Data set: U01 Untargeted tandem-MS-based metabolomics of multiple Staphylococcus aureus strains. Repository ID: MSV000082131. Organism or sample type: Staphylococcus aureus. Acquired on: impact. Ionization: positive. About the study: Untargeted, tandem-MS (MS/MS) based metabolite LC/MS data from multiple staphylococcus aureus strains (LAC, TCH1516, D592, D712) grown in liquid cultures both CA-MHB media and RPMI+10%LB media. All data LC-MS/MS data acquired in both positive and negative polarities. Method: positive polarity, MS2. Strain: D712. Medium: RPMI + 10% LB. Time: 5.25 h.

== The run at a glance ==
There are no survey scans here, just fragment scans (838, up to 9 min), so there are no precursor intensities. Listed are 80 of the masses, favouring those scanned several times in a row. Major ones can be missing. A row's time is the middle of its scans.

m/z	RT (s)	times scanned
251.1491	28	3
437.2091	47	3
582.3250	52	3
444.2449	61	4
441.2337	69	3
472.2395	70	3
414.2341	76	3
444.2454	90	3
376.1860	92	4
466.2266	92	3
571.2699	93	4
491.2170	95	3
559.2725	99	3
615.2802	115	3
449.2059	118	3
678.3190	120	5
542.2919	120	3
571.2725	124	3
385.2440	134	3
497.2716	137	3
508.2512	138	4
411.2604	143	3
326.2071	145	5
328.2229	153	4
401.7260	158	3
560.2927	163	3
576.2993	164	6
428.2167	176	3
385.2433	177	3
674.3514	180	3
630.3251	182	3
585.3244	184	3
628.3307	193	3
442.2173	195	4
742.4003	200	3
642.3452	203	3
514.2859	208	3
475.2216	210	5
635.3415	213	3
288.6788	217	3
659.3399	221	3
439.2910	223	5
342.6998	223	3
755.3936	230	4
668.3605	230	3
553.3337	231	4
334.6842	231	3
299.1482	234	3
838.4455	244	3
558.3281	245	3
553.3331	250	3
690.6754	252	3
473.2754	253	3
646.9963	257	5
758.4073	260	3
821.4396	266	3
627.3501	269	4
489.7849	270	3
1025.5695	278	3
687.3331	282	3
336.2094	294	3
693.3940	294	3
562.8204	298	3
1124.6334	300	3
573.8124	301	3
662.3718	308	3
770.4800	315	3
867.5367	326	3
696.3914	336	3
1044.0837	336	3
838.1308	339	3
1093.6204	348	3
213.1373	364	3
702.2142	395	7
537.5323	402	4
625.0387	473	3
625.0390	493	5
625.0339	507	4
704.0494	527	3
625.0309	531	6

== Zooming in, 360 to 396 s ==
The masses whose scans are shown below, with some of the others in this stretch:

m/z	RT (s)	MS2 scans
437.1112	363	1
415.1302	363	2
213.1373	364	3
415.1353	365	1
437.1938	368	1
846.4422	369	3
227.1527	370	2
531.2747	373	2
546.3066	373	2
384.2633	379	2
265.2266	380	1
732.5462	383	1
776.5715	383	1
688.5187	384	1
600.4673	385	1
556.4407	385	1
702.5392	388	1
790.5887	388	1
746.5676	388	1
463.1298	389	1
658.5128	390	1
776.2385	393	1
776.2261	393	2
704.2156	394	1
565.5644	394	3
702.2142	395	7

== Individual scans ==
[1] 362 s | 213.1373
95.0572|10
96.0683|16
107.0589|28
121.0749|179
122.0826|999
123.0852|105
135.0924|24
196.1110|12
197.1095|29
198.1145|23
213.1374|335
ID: Likely formula C14H16N2 ([M+H]+, ion C14H17N2+).
Fragment ions: 213.1374 precursor; 121.0749 C7H9N2+ (C7H8 lost)
Possible structures for C14H16N2 [M+H]+ (probability): 9% 3,5-dimethyl-2-(2-phenylethyl)pyrazine, Cc1cnc(CCc2ccccc2)c(C)n1; 3% 2,5-dimethyl-3-(2-phenylethyl)pyrazine, Cc1cnc(C)c(CCc2ccccc2)n1 (in silico); 88% something else

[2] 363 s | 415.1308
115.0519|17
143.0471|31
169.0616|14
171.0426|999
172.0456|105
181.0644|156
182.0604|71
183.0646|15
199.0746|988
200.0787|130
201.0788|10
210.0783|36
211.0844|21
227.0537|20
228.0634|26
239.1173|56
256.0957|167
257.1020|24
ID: [M+H]+ of nafcillin (C21H22N2O5S); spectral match. CCOc1ccc2ccccc2c1C(=O)NC1C(=O)N2C1SC(C)(C)C2C(=O)O. Belongs to Organic acids and derivatives / Carboxylic acids and derivatives.
Fragment ions: 256.0957 C15H14NO3+; 239.1173 C15H15N2O+; 211.0844 C13H11N2O+; 210.0783 C7H16NO4S+; 182.0604 C12H8NO+; 169.0616 C7H9N2O3+

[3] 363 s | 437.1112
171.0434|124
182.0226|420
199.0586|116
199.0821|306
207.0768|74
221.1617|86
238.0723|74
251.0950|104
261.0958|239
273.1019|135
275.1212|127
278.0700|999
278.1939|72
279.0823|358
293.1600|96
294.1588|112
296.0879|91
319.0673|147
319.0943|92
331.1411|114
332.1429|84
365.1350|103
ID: Elutes with scan 2, and the two masses fit one molecule, C21H22N2O5S, as [M+H]+ there and [M+Na]+ here. Tentatively nafcillin, CCOc1ccc2ccccc2c1C(O)=NC1C(=O)N2C1SC(C)(C)C2C(=O)O (C21H22N2O5S, [M+Na]+). A better scan would help confirm this.
Fragment ions: 365.1350 C20H22NaO5+ (CN2S lost); 319.0673 C16H12N2NaO4+; 296.0879 C15H15NNaO4+; 275.1212 C15H19N2OS+; 199.0821 C10H12N2NaO+
Possible structures for C21H22N2O5S [M+Na]+ (probability): 57% nafcillin, CCOc1ccc2ccccc2c1C(O)=NC1C(=O)N2C1SC(C)(C)C2C(=O)O; 12% CCOc1ccc2ccccc2c1NC(=O)C1C(=O)N2C1SC(C)(C)C2C(=O)O; 31% something else

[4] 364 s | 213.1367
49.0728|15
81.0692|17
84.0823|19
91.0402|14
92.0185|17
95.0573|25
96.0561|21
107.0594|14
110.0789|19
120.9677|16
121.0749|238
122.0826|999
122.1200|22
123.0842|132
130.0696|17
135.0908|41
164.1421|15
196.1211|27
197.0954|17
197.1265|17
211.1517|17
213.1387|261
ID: Tentative formulas, best first: C14H17N2+, score 0.39.

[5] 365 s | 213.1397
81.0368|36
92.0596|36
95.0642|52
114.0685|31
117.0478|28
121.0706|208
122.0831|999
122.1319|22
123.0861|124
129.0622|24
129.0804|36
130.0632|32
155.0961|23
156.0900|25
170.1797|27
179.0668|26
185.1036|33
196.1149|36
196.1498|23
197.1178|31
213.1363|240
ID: Tentative formulas, best first: C14H17N2+, score 0.27.

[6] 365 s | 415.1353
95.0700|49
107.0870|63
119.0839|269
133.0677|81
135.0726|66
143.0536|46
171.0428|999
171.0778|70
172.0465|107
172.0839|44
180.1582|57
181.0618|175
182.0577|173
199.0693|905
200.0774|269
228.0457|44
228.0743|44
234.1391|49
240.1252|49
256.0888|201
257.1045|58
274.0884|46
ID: Tentatively nafcillin, CCOc1ccc2ccccc2c1C(O)=NC1C(=O)N2C1SC(C)(C)C2C(=O)O or a related isomer (C21H22N2O5S, [M+H]+). A better scan would help confirm this.
Fragment ions: 274.0884 C15H16NO2S+; 199.0693 C8H11N2O4+; 133.0677 C6H13OS+; 119.0839 C9H11+
Possible structures for C21H22N2O5S [M+H]+ (probability): 20% nafcillin, CCOc1ccc2ccccc2c1C(O)=NC1C(=O)N2C1SC(C)(C)C2C(=O)O; 9% CCOc1ccc2ccccc2c1NC(=O)C1C(=O)N2C1SC(C)(C)C2C(=O)O; 71% something else

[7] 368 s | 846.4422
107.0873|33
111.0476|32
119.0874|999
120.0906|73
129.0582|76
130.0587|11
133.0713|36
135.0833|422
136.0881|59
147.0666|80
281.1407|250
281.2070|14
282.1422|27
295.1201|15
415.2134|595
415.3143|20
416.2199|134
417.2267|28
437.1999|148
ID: Best ion formula, uncertain: C48H64NO12+. Another ion of the same compound would help confirm this. Much of the strong signal is not assigned to this ion.

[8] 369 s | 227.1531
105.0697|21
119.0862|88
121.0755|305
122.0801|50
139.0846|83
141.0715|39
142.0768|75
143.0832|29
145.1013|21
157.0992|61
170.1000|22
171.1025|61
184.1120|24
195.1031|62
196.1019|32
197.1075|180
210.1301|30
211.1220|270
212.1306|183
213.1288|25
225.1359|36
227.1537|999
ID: Likely formula C15H18N2 ([M+H]+, ion C15H19N2+).
Fragment ions: 227.1537 precursor; 211.1220 C14H15N2+ (CH4 lost); 197.1075 C13H13N2+ (C2H6 lost); 184.1120 C13H14N+ (C2H5N lost); 145.1013 C11H13+ (C4H6N2 lost); 121.0755 C7H9N2+; 119.0862 C9H11+; 105.0697 C8H9+

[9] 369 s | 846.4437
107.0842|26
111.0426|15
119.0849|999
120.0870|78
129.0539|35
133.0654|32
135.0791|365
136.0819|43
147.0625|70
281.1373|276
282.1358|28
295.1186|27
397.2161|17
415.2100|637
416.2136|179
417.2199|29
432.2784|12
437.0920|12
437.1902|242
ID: Best ion formula, uncertain: C48H64NO12+. Another ion of the same compound would help confirm this.
Fragment ions: 437.1902 C33H25O+; 415.2100 C24H31O6+; 281.1373 C15H21O5+; 135.0791 C9H11O+; 119.0849 C9H11+

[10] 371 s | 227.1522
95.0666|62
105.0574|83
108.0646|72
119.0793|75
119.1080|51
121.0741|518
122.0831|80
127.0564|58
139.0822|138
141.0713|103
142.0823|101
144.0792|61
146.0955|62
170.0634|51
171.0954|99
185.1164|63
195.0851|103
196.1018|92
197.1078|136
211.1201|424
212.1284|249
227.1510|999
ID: Unassigned.

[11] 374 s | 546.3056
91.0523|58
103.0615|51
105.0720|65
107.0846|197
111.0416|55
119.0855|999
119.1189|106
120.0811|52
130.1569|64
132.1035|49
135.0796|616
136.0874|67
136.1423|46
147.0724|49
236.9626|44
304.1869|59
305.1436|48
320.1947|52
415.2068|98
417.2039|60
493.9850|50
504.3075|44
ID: Fragments with one fitting formula: 120.0811 C8H10N+, 119.0855 C9H11+.

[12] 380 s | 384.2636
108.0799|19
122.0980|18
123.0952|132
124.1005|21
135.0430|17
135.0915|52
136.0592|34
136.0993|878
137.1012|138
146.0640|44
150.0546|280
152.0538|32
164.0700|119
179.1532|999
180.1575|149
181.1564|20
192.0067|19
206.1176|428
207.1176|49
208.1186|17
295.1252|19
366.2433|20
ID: Tentative formulas, best first: C23H34N3O2+, score 0.25.

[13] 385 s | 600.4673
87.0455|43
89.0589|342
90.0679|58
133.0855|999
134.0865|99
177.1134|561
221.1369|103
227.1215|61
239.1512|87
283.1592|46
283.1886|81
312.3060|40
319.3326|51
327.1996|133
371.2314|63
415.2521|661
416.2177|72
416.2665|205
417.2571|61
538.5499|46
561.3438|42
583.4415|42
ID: The ion is C30H66NO10+. Likely class: Organooxygen compounds.
Fragment ions: 583.4415 C30H63O10+ (NH3 lost); 415.2521 C18H39O10+; 327.1996 C14H31O8+; 319.3326 C23H43+; 283.1886 C16H27O4+; 221.1369 C10H21O5+; 133.0855 C6H13O3+; 89.0589 C4H9O2+

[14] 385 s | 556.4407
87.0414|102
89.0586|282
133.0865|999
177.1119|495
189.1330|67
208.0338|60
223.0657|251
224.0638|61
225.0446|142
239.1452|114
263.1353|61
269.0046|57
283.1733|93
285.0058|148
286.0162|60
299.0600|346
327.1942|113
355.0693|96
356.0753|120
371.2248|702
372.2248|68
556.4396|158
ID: Likely formula C28H58O9 ([M+NH4]+, ion C28H62NO9+). Likely class: Organooxygen compounds.
Fragment ions: 556.4396 precursor; 372.2248 C15H34NO9+; 371.2248 C16H35O9+; 283.1733 C12H27O7+; 177.1119 C8H17O4+; 133.0865 C6H13O3+; 89.0586 C4H9O2+
Possible structures for C28H58O9 [M+NH4]+ (probability): 49% Octaethylene glycol monododecyl ether, CCCCCCCCCCCCOCCOCCOCCOCCOCCOCCOCCOCCO; 51% something else

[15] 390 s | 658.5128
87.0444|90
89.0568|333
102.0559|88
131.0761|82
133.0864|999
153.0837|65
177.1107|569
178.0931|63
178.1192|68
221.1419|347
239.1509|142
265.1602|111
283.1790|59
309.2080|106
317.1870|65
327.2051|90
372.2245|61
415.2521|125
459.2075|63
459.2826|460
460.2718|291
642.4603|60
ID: The ion is C33H72NO11+.
Fragment ions: 460.2718 C19H42NO11+; 415.2521 C18H39O10+; 372.2245 C15H34NO9+; 177.1107 C8H17O4+; 133.0864 C6H13O3+; 87.0444 C4H7O2+

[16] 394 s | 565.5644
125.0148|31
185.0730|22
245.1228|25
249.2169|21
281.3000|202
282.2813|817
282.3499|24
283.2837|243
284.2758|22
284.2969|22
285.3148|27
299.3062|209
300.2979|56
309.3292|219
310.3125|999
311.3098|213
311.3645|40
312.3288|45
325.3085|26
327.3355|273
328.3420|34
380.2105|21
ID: The ion is C36H73N2O2+. A better scan would help confirm this.

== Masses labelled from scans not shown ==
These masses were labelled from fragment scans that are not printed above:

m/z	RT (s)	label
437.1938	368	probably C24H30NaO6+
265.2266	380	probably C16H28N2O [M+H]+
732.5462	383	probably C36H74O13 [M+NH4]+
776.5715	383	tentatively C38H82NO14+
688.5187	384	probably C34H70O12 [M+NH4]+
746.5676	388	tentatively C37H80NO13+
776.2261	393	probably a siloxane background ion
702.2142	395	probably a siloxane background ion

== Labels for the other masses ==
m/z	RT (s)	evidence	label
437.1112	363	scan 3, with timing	probably [M+Na]+ of the molecule that gives 415.1302 (putatively nafcillin)
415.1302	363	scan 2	putatively nafcillin, C21H22N2O5S [M+H]+
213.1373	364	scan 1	probably C14H16N2 [M+H]+
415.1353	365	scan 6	tentatively nafcillin or an isomer, C21H22N2O5S [M+H]+
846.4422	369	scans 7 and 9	tentatively C48H64NO12+ (the spectrum may be mixed)
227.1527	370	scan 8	probably C15H18N2 [M+H]+
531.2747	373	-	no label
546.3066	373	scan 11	no label
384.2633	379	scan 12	no label
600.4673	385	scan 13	C30H66NO10+
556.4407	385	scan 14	probably C28H58O9 [M+NH4]+
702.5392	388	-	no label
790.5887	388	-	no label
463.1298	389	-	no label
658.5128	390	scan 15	C33H72NO11+
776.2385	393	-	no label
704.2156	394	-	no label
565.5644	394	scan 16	probably C36H73N2O2+

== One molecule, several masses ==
- At 363 s, 2 masses probably come from one molecule, putatively nafcillin (C21H22N2O5S): 415.1302 [M+H]+ and 437.1112 [M+Na]+.